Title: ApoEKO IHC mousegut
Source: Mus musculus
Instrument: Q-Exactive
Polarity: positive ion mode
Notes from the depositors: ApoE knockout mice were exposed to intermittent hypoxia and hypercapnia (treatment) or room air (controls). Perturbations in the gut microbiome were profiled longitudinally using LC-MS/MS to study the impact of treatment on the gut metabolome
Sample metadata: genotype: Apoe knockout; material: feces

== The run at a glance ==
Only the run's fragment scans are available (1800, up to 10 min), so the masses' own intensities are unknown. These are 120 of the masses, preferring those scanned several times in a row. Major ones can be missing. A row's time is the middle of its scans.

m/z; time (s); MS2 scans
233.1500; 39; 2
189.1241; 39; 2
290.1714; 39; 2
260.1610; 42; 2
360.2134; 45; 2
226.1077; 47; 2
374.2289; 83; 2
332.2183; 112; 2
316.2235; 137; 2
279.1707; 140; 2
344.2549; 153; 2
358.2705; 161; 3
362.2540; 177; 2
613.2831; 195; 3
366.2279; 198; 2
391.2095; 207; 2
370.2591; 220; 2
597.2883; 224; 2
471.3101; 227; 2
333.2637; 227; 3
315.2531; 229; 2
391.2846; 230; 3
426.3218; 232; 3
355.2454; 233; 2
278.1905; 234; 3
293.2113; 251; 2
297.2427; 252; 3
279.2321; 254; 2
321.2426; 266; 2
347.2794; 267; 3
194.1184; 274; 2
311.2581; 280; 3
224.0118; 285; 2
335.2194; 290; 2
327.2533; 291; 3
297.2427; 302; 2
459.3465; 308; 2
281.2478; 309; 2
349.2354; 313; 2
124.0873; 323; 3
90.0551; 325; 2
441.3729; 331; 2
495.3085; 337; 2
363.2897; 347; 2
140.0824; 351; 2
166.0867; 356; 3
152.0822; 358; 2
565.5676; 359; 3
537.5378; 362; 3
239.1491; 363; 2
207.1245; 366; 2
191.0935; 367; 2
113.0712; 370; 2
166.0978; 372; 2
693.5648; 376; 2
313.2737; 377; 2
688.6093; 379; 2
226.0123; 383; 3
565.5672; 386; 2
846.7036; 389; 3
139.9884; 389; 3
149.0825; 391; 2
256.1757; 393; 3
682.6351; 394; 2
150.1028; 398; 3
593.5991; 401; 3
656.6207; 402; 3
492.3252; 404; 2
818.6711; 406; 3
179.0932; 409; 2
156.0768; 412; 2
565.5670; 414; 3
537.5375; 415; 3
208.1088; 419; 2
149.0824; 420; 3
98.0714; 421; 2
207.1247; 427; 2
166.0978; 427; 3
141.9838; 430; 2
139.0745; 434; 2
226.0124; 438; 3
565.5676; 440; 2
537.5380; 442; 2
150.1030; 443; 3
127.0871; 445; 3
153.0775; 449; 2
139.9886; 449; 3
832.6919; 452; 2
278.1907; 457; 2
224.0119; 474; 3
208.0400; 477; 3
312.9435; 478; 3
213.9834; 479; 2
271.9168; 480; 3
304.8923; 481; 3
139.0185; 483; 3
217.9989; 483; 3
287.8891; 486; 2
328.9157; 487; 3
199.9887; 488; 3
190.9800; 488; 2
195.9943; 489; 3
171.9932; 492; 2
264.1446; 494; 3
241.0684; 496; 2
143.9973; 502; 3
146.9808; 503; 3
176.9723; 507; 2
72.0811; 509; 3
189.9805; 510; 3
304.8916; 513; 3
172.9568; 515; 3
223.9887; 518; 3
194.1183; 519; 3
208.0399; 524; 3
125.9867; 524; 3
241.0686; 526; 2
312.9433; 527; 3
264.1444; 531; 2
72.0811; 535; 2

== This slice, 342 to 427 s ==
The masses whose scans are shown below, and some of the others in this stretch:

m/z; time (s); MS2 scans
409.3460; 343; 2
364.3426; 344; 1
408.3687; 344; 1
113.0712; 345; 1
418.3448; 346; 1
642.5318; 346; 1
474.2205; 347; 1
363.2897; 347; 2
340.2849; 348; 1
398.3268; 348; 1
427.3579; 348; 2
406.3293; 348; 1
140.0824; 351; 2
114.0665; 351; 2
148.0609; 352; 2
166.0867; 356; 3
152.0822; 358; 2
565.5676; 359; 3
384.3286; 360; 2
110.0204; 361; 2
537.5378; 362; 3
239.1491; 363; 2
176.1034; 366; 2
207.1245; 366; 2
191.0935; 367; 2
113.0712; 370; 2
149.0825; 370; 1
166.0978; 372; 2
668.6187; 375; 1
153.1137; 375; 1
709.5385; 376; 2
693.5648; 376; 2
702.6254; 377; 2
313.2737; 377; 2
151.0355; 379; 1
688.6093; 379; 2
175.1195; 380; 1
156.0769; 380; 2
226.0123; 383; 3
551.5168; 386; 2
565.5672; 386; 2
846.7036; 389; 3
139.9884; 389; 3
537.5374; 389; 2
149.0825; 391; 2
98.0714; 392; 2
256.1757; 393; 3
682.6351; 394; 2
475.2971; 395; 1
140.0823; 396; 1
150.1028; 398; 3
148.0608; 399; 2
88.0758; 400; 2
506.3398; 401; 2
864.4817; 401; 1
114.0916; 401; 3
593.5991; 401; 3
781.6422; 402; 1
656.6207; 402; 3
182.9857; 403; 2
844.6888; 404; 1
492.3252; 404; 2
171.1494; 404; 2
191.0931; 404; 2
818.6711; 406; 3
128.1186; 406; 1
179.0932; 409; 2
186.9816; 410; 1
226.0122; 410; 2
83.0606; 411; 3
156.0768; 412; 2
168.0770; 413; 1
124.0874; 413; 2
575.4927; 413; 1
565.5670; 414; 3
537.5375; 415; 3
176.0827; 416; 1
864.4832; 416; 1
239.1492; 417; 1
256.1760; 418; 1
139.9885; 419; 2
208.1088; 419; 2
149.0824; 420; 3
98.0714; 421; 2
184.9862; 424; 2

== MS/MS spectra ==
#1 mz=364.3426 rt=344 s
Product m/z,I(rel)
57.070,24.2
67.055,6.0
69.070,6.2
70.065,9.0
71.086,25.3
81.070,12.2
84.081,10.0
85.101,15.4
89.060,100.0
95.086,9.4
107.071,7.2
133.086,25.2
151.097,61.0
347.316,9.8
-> Tentatively 2-[2-(2-tetradecoxyethoxy)ethoxy]ethanol, CCCCCCCCCCCCCCOCCOCCOCCO or a related isomer (C20H42O4, [M+NH4]+). Confidence 0.60. Class: Organooxygen compounds.
Peak assignments:
  347.316: C20H43O4+ (loss of NH3)
  151.097: C6H15O4+
  107.071: C4H11O3+
  95.086: C7H11+
  85.101: C6H13+
  81.070: C6H9+
  71.086: C5H11+
  69.070: C5H9+
  67.055: C5H7+
  57.070: C4H9+

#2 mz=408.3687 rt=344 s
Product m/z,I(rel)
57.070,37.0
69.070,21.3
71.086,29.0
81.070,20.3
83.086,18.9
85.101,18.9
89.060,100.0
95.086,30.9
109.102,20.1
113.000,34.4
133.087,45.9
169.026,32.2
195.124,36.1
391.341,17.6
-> Tentatively 2-[2-[2-(2-tetradecoxyethoxy)ethoxy]ethoxy]ethanol, CCCCCCCCCCCCCCOCCOCCOCCOCCO or a related isomer (C22H46O5, [M+NH4]+). Confidence 0.63. Class: Organooxygen compounds. This scan alone may not settle the call.
Peak assignments:
  195.124: C8H19O5+
  109.102: C8H13+
  95.086: C7H11+
  85.101: C6H13+
  83.086: C6H11+
  81.070: C6H9+
  71.086: C5H11+
  69.070: C5H9+
  57.070: C4H9+

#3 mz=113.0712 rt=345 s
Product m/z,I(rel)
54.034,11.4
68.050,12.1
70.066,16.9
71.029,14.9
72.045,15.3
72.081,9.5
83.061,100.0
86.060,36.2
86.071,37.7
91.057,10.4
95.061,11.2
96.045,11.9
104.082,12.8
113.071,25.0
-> C5H9N2O+; most likely C5H8N2O as [M+H]+. No structure assigned. Confidence 0.80.
Peak assignments:
  113.071: precursor
  96.045: C5H6NO+ (loss of NH3)
  95.061: C5H7N2+ (loss of H2O)
  86.060: C4H8NO+ (loss of HCN)
  83.061: C4H7N2+ (loss of CH2O)
  72.045: C3H6NO+ (loss of C2H3N)
  70.066: C4H8N+ (loss of HNCO)
  68.050: C4H6N+ (loss of CH3NO)
  54.034: C3H4N+ (loss of C2H5NO)

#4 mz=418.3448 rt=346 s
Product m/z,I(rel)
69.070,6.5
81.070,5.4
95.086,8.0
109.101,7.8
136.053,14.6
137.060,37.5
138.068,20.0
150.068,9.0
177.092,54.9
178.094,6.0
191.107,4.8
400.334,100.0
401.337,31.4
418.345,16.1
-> Neutral losses: H2O to 400.334. Small ions: 137.060 C8H9O2+, 109.101 C8H13+, 95.086 C7H11+, 81.070 C6H9+, 69.070 C5H9+. Tentative formulas, best first: C24H49ClNO2+, score 0.20; C25H44N3O2+, score 0.09. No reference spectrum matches.

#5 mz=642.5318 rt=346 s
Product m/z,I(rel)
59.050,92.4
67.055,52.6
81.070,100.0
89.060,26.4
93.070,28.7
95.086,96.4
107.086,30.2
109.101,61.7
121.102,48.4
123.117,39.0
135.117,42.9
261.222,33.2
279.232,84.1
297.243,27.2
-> Tentative composition C37H72NO7+. Confidence 0.52.
Peak assignments:
  297.243: C18H33O3+
  279.232: C18H31O2+
  261.222: C18H29O+
  135.117: C10H15+
  123.117: C9H15+
  121.102: C9H13+
  109.101: C8H13+
  107.086: C8H11+
  95.086: C7H11+
  93.070: C7H9+
  81.070: C6H9+
  67.055: C5H7+
  59.050: C3H7O+

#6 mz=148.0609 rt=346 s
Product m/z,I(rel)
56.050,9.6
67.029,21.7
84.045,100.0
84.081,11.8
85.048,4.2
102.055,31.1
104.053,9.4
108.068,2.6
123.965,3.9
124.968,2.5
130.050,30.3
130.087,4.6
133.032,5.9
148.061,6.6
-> [M+H]+ of C5H9NO4; best candidate, uncertain: glutamic acid, NC(CCC(=O)O)C(=O)O. Confidence 0.54. Class: Carboxylic acids and derivatives.
Ranked candidates for C5H9NO4 [M+H]+:
  glutamic acid, NC(CCC(=O)O)C(=O)O, p=0.54
  other, p=0.46
Peak assignments:
  148.061: precursor
  130.050: C5H8NO3+ (loss of H2O)
  102.055: C4H8NO2+ (loss of CH2O2)
  84.045: C4H6NO+ (loss of CH2O2 + H2O)
  56.050: C3H6N+ (loss of C2H4O4)

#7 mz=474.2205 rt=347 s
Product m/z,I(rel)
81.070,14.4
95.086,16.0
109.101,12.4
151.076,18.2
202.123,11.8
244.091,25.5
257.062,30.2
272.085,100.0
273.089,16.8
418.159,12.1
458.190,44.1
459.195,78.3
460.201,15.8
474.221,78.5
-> Neutral losses: C4H8 to 418.159. Small ions: 109.101 C8H13+, 95.086 C7H11+, 81.070 C6H9+. Formula: undetermined. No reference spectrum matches.

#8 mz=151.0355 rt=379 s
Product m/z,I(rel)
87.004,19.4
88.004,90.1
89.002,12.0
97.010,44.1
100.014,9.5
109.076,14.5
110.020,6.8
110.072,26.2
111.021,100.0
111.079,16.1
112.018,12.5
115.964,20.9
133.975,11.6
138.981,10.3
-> Formula: undetermined. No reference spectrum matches.

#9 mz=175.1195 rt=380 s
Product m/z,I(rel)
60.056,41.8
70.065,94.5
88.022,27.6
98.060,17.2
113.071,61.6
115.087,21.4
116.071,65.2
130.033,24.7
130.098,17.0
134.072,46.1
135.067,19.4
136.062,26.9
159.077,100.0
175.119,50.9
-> Ion formula C6H15N4O2+; adduct and structure open. Confidence 0.98. Class: Carboxylic acids and derivatives.
Peak assignments:
  175.119: precursor
  130.098: C5H12N3O+ (loss of CH3NO)
  116.071: C5H10NO2+ (loss of CH5N3)
  115.087: C5H11N2O+ (loss of CH4N2O)
  113.071: C5H9N2O+ (loss of CH6N2O)
  98.060: C5H8NO+ (loss of CH7N3O)
  70.065: C4H8N+

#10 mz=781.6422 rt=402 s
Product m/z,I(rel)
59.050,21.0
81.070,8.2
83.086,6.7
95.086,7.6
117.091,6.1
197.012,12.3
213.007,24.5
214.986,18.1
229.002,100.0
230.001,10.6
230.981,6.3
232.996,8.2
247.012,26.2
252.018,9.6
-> Small ions: 117.091 C6H13O2+, 95.086 C7H11+, 83.086 C6H11+, 81.070 C6H9+, 59.050 C3H7O+. Formula: undetermined. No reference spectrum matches.

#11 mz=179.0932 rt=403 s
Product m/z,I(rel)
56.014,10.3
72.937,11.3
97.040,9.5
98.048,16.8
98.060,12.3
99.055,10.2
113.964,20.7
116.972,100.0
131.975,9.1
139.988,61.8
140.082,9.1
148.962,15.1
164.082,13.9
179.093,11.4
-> Tentative composition C8H11N4O+. This spectrum alone may not be enough to confirm it. Some main peaks are unassigned, so the spectrum may be mixed.

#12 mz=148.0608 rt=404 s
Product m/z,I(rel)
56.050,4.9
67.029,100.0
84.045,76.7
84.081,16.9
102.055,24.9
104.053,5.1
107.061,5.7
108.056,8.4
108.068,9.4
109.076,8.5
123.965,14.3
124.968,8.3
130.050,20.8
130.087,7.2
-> Ion formula C5H10NO4+; adduct and structure open.

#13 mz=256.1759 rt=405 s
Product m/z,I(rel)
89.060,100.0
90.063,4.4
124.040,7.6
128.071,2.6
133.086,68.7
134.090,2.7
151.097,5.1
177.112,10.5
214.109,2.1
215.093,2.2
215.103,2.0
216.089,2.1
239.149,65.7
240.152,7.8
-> [M+NH4]+ of C10H22O6, probably pentaethylene glycol, OCCOCCOCCOCCOCCO. Confidence 0.89. Class: Organooxygen compounds.
Ranked candidates for C10H22O6 [M+NH4]+:
  pentaethylene glycol, OCCOCCOCCOCCOCCO, p=0.89
  other, p=0.11
Peak assignments:
  239.149: C10H23O6+ (loss of NH3)
  177.112: C8H17O4+ (piece *CCOCCOCCOCCO)
  151.097: C6H15O4+ (piece *OCCOCCOCCO)
  133.086: C6H13O3+ (piece *CCOCCOCCO)
  89.060: C4H9O2+ (piece *CCOCCO)

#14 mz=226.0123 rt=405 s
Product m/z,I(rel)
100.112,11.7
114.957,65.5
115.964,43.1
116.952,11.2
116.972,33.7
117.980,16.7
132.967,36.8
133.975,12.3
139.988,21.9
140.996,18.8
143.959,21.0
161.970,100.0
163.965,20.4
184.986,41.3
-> Reads as inorganic or metal-containing ion. Confidence 0.80.

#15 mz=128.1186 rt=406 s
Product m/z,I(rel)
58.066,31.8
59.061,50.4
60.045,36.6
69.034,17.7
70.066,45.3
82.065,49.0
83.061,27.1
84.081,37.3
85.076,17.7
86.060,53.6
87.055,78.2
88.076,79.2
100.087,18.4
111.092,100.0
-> Tentative composition C6H14N3+. Another ion of the same compound would help confirm this. Confidence 0.88.
Peak assignments:
  111.092: C6H11N2+ (loss of NH3)
  100.087: C4H10N3+ (loss of C2H4)
  85.076: C4H9N2+ (loss of C2H5N)
  84.081: C5H10N+ (loss of CH4N2)
  83.061: C4H7N2+ (loss of C2H7N)
  82.065: C5H8N+ (loss of CH6N2)
  70.066: C4H8N+ (loss of C2H6N2)
  59.061: C2H7N2+ (loss of C4H7N)
  58.066: C3H8N+ (loss of C3H6N2)

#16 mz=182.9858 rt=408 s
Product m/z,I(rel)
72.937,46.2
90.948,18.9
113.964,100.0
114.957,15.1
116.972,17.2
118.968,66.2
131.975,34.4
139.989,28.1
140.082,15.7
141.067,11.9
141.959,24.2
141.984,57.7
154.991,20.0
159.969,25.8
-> Reads as inorganic or metal-containing ion. Confidence 0.80.

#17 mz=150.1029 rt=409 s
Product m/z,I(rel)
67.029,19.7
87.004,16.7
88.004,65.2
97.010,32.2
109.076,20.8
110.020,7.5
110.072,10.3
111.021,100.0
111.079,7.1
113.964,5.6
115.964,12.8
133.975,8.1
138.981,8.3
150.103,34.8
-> Tentative composition C8H12N3+. This spectrum alone may not be enough to confirm it. Some main peaks are unassigned, so the spectrum may be mixed.

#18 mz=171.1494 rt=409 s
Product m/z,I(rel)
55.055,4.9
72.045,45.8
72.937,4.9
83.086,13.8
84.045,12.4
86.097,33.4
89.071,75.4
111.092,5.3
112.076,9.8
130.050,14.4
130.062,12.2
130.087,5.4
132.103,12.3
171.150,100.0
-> C9H19N2O+; most likely C9H18N2O as [M+H]+. No structure assigned. Confidence 0.89.
Ranked candidates for C9H18N2O [M+H]+:
  3-Cyclohexyl-1,1-dimethylurea, CN(C)C(=O)NC1CCCCC1, p=0.45
  other, p=0.55
Peak assignments:
  171.150: precursor
  112.076: C6H10NO+ (loss of C3H9N)
  111.092: C6H11N2+ (loss of C3H8O)
  89.071: C3H9N2O+ (loss of C6H10)
  86.097: C5H12N+ (loss of C4H7NO)
  84.045: C4H6NO+ (loss of C5H13N)
  83.086: C6H11+ (loss of C3H8N2O)
  72.045: C3H6NO+ (loss of C6H13N)
  55.055: C4H7+

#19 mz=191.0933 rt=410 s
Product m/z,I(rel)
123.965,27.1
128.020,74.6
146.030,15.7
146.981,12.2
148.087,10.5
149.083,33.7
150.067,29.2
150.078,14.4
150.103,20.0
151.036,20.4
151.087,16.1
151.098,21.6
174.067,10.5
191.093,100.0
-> Tentative composition C9H11N4O+. This spectrum alone may not be enough to confirm it.

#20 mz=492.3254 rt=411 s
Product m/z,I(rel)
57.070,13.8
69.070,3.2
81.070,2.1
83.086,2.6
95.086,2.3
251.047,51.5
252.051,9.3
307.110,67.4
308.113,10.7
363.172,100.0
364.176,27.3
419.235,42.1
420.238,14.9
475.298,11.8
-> [M+NH4]+ of C28H43O4P; best candidate, uncertain: bis(2,4-ditert-butylphenyl) hydrogen phosphate, CC(C)(C)c1ccc(OP(=O)(O)Oc2ccc(C(C)(C)C)cc2C(C)(C)C)c(C(C)(C)C)c1. Confidence 0.64. Class: Organic phosphoric acids and derivatives.
Ranked candidates for C28H43O4P [M+NH4]+:
  bis(2,4-ditert-butylphenyl) hydrogen phosphate, CC(C)(C)c1ccc(OP(=O)(O)Oc2ccc(C(C)(C)C)cc2C(C)(C)C)c(C(C)(C)C)c1, p=0.64
  bis(2,6-ditert-butylphenyl) hydrogen phosphate, CC(C)(C)c1cccc(C(C)(C)C)c1OP(=O)(O)Oc1c(C(C)(C)C)cccc1C(C)(C)C, p=0.04
  bis(3,5-ditert-butylphenyl) hydrogen phosphate, CC(C)(C)c1cc(OP(=O)(O)Oc2cc(C(C)(C)C)cc(C(C)(C)C)c2)cc(C(C)(C)C)c1, p=0.03
  other, p=0.29
Peak assignments:
  475.298: C28H44O4P+ (loss of NH3)
  419.235: C24H36O4P+ (loss of C4H11N)
  363.172: C20H28O4P+
  307.110: C16H20O4P+
  251.047: C12H12O4P+
  57.070: C4H9+

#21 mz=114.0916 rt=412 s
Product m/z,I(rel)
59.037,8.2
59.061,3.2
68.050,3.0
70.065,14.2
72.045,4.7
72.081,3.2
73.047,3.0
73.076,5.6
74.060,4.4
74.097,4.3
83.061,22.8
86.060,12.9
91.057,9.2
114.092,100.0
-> C6H12NO+; most likely C6H11NO as [M+H]+. No structure assigned. Confidence 0.75.
Ranked candidates for C6H11NO [M+H]+:
  Caprolactam, OC1=NCCCCC1, p=0.48
  3-iminohexan-2-one, CCCC(=N)C(C)=O, p=0.06
  other, p=0.46
Peak assignments:
  114.092: precursor
  86.060: C4H8NO+ (loss of C2H4)
  74.060: C3H8NO+ (loss of C3H4)
  72.081: C4H10N+ (loss of C2H2O)
  72.045: C3H6NO+ (loss of C3H6)
  70.065: C4H8N+ (loss of C2H4O)
  68.050: C4H6N+ (loss of C2H6O)

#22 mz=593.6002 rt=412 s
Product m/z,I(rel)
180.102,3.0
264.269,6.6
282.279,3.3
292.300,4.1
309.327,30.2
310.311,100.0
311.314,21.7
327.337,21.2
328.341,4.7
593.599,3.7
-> [M+H]+ of C38H76N2O2; probably CCCCCCCCCCCCCCCCCC(=O)NCCNC(=O)CCCCCCCCCCCCCCCCC or a near isomer. Confidence 0.75. Class: Fatty Acyls.
Peak assignments:
  593.599: precursor
  327.337: C20H43N2O+
  310.311: C20H40NO+
  309.327: C20H41N2+
  292.300: C20H38N+
  264.269: C18H34N+

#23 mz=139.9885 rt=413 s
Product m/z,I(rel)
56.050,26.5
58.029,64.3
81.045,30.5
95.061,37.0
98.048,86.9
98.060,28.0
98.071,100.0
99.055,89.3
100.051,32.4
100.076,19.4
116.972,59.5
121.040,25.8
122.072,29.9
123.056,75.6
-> Formula: undetermined. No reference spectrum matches.

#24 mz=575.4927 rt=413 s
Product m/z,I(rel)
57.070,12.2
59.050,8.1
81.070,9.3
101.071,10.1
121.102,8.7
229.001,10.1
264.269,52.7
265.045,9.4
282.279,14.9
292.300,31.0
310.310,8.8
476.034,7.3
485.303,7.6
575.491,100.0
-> Tentatively N-[2-(hexadecanoylamino)ethyl]hexadecanamide, CCCCCCCCCCCCCCCC(=O)NCCNC(=O)CCCCCCCCCCCCCCC or a related isomer (C34H68N2O2, [M+K]+). Confidence 0.55. Class: Fatty Acyls. Another ion of the same compound would help confirm this.
Peak assignments:
  575.491: precursor
  310.310: C20H40NO+
  292.300: C20H38N+
  282.279: C18H36NO+
  264.269: C18H34N+
  121.102: C9H13+
  101.071: C4H9N2O+
  81.070: C6H9+
  59.050: C3H7O+
  57.070: C4H9+

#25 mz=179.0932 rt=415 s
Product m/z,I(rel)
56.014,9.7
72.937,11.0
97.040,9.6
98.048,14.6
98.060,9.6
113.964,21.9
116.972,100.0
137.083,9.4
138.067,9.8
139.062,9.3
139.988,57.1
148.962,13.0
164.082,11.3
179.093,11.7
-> Small ions: 139.062 C5H7N4O+, 138.067 C6H8N3O+, 137.083 C6H9N4+, 98.060 C5H8NO+, 97.040 C4H5N2O+, 56.014 C2H2NO+. Formula: undetermined. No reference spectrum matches.

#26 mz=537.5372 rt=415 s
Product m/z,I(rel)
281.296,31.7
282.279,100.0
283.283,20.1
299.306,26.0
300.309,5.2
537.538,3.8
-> Comes out with scan 24, and together they fit one molecule, C34H68N2O2, as [M+K]+ there and [M+H]+ here. Tentatively N-[2-(hexadecanoylamino)ethyl]hexadecanamide, CCCCCCCCCCCCCCCC(=O)NCCNC(=O)CCCCCCCCCCCCCCC or a related isomer (C34H68N2O2, [M+H]+). Confidence 0.68. Class: Fatty Acyls.
Peak assignments:
  537.538: precursor
  299.306: C18H39N2O+
  282.279: C18H36NO+
  281.296: C18H37N2+

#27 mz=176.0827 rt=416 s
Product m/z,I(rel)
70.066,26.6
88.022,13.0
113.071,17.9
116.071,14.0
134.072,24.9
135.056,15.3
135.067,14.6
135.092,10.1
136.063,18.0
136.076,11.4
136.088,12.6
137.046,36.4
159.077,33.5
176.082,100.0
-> Tentative composition C9H10N3O+. This scan alone may not settle the call.

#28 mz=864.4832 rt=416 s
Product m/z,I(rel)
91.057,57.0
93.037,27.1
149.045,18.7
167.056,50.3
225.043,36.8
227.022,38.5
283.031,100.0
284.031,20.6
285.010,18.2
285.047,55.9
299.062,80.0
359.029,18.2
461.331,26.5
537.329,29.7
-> Formula: undetermined. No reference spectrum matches.

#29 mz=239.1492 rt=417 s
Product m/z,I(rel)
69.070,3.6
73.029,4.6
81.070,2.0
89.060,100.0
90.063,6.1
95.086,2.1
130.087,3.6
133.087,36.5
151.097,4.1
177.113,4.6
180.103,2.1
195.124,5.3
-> [M+H]+ of C10H22O6, probably pentaethylene glycol, OCCOCCOCCOCCOCCO. Confidence 0.86. Class: Organooxygen compounds.
Ranked candidates for C10H22O6 [M+H]+:
  pentaethylene glycol, OCCOCCOCCOCCOCCO, p=0.86
  other, p=0.14
Peak assignments:
  195.124: C8H19O5+ (loss of C2H4O)
  177.113: C8H17O4+ (piece *CCOCCOCCOCCO)
  151.097: C6H15O4+ (piece *OCCOCCOCCO)
  133.087: C6H13O3+ (piece *CCOCCOCCO)
  89.060: C4H9O2+ (piece *CCOCCO)
  73.029: C3H5O2+

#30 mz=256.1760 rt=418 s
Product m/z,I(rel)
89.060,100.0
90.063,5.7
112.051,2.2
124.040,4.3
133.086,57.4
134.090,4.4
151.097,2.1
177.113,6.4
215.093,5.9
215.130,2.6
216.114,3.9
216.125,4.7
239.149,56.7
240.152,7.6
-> Appears at about the same time as scan 29, and the two masses fit one molecule, C10H22O6, as [M+H]+ there and [M+NH4]+ here. [M+NH4]+ of C10H22O6, probably pentaethylene glycol, OCCOCCOCCOCCOCCO. Confidence 0.89. Class: Organooxygen compounds.
Ranked candidates for C10H22O6 [M+NH4]+:
  pentaethylene glycol, OCCOCCOCCOCCOCCO, p=0.89
  other, p=0.11
Peak assignments:
  239.149: C10H23O6+ (loss of NH3)
  177.113: C8H17O4+ (piece *CCOCCOCCOCCO)
  133.086: C6H13O3+ (piece *CCOCCOCCO)
  89.060: C4H9O2+ (piece *CCOCCO)

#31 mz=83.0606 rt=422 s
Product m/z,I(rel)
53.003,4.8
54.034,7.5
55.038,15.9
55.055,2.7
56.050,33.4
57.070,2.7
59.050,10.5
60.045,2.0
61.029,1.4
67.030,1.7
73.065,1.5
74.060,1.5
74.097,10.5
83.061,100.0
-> C4H7N2+; most likely C4H6N2 as [M+H]+. No structure assigned.

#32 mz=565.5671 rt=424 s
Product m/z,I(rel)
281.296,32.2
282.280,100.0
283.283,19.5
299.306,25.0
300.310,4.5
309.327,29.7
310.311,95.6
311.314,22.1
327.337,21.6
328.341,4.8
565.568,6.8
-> [M+H]+ of C36H72N2O2; probably N-[2-(hexadecanoylamino)ethyl]octadecanamide, CCCCCCCCCCCCCCCCCC(=O)NCCNC(=O)CCCCCCCCCCCCCCC or a near isomer. Confidence 0.73. Class: Fatty Acyls.
Peak assignments:
  565.568: precursor
  327.337: C20H43N2O+
  310.311: C20H40NO+
  309.327: C20H41N2+
  299.306: C18H39N2O+
  282.280: C18H36NO+
  281.296: C18H37N2+

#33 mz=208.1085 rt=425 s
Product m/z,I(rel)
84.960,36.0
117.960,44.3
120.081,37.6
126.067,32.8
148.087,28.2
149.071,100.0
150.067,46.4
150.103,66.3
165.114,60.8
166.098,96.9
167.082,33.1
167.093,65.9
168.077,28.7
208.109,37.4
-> Tentative composition C10H14N3O2+. This spectrum alone may not be enough to confirm it. Confidence 0.75.
Peak assignments:
  208.109: precursor
  168.077: C7H10N3O2+ (loss of C3H4)
  167.082: C8H11N2O2+ (loss of C2H3N)
  166.098: C8H12N3O+ (loss of C2H2O)
  150.103: C8H12N3+ (loss of C2H2O2)
  150.067: C7H8N3O+ (loss of C3H6O)
  149.071: C8H9N2O+ (loss of C2H5NO)
  148.087: C8H10N3+ (loss of C2H4O2)
  126.067: C5H8N3O+ (loss of C5H6O)
  120.081: C8H10N+ (loss of C2H4N2O2)

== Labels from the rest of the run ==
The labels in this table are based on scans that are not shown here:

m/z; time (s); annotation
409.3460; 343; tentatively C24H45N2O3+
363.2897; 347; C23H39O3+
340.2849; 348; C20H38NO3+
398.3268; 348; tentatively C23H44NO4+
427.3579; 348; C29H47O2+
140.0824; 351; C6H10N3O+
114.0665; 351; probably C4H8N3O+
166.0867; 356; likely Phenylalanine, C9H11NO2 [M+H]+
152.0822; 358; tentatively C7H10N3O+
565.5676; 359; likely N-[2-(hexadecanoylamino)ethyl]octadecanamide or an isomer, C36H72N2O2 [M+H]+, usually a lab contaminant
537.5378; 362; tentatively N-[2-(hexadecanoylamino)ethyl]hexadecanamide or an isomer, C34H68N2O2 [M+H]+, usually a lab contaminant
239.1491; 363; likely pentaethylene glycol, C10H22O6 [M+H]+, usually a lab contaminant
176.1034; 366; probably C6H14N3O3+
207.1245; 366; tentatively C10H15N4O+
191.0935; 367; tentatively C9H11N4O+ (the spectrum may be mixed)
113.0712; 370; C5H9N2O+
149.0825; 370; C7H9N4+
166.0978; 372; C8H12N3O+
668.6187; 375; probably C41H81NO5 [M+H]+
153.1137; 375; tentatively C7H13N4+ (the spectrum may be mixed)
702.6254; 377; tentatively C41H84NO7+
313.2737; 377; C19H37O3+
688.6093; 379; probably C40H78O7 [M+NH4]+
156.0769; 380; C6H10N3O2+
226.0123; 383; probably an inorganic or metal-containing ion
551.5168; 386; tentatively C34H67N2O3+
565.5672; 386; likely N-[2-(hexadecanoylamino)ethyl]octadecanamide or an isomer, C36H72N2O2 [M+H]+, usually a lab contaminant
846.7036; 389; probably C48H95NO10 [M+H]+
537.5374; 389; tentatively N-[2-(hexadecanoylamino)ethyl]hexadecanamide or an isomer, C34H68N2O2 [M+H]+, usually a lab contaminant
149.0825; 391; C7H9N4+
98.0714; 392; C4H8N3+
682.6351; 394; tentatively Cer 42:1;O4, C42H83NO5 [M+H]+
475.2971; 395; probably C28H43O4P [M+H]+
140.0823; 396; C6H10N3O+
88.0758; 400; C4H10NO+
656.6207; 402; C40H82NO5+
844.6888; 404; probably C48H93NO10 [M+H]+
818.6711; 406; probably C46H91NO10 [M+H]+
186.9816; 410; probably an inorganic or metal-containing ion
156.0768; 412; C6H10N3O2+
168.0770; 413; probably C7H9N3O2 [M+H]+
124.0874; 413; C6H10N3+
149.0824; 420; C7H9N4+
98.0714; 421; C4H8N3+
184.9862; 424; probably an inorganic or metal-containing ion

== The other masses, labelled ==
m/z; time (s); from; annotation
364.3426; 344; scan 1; tentatively 2-[2-(2-tetradecoxyethoxy)ethoxy]ethanol or an isomer, C20H42O4 [M+NH4]+, usually a lab contaminant
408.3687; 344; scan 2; tentatively 2-[2-[2-(2-tetradecoxyethoxy)ethoxy]ethoxy]ethanol or an isomer, C22H46O5 [M+NH4]+, usually a lab contaminant
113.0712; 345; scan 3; probably C5H8N2O [M+H]+
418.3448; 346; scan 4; unlabelled
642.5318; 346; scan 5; tentatively C37H72NO7+
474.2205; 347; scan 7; unlabelled
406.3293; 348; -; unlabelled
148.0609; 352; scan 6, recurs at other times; tentatively glutamic acid, C5H9NO4 [M+H]+ (perhaps background, or a peak's tail)
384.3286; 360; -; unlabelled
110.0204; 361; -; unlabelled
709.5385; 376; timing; probably [M+K]+ of the molecule that gives 688.6093 (C40H78O7)
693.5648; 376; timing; probably [M+Na]+ of the molecule that gives 688.6093 (C40H78O7)
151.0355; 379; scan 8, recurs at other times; unlabelled (perhaps background, or a peak's tail)
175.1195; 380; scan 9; C6H15N4O2+
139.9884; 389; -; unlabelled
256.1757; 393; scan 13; likely pentaethylene glycol, C10H22O6 [M+NH4]+, usually a lab contaminant
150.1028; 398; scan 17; tentatively C8H12N3+ (the spectrum may be mixed)
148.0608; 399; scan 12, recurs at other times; probably C5H10NO4+ (perhaps background, or a peak's tail)
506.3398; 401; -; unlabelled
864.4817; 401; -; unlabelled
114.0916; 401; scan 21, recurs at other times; probably C6H11NO [M+H]+ (perhaps background, or a peak's tail)
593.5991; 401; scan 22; likely CCCCCCCCCCCCCCCCCC(=O)NCCNC(=O)CCCCCCCCCCCCCCCCC or an isomer, C38H76N2O2 [M+H]+, usually a lab contaminant
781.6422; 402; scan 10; unlabelled
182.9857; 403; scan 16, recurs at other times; probably an inorganic or metal-containing ion (perhaps background, or a peak's tail)
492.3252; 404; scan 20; tentatively bis(2,4-ditert-butylphenyl) hydrogen phosphate, C28H43O4P [M+NH4]+, usually a lab contaminant
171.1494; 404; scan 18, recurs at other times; probably C9H18N2O [M+H]+ (perhaps background, or a peak's tail)
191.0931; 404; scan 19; tentatively C9H11N4O+
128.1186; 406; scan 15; tentatively C6H14N3+
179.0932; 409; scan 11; tentatively C8H11N4O+ (the spectrum may be mixed)
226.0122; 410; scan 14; probably an inorganic or metal-containing ion
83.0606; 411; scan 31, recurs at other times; probably C4H6N2 [M+H]+ (perhaps background, or a peak's tail)
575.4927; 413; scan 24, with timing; probably [M+K]+ of the molecule that gives 537.5375 (tentatively N-[2-(hexadecanoylamino)ethyl]hexadecanamide or an isomer), usually a lab contaminant
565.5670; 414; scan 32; likely N-[2-(hexadecanoylamino)ethyl]octadecanamide or an isomer, C36H72N2O2 [M+H]+, usually a lab contaminant
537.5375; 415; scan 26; tentatively N-[2-(hexadecanoylamino)ethyl]hexadecanamide or an isomer, C34H68N2O2 [M+H]+, usually a lab contaminant
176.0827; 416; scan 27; tentatively C9H10N3O+
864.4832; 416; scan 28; unlabelled
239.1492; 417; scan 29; likely pentaethylene glycol, C10H22O6 [M+H]+, usually a lab contaminant
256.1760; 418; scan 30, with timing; probably [M+NH4]+ of the molecule that gives 239.1492 (likely pentaethylene glycol), usually a lab contaminant
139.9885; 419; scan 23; unlabelled
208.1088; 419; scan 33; tentatively C10H14N3O2+

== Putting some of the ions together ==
- At 379 s, 3 masses probably come from one molecule, C40H78O7: 688.6093 [M+NH4]+, 693.5648 [M+Na]+ and 709.5385 [M+K]+.
- At 415 s, 2 masses probably come from one molecule, tentatively N-[2-(hexadecanoylamino)ethyl]hexadecanamide or an isomer (C34H68N2O2), usually a lab contaminant: 537.5375 [M+H]+ and 575.4927 [M+K]+.
- At 417 s, 2 masses probably come from one molecule, likely pentaethylene glycol (C10H22O6), usually a lab contaminant: 239.1492 [M+H]+ and 256.1760 [M+NH4]+.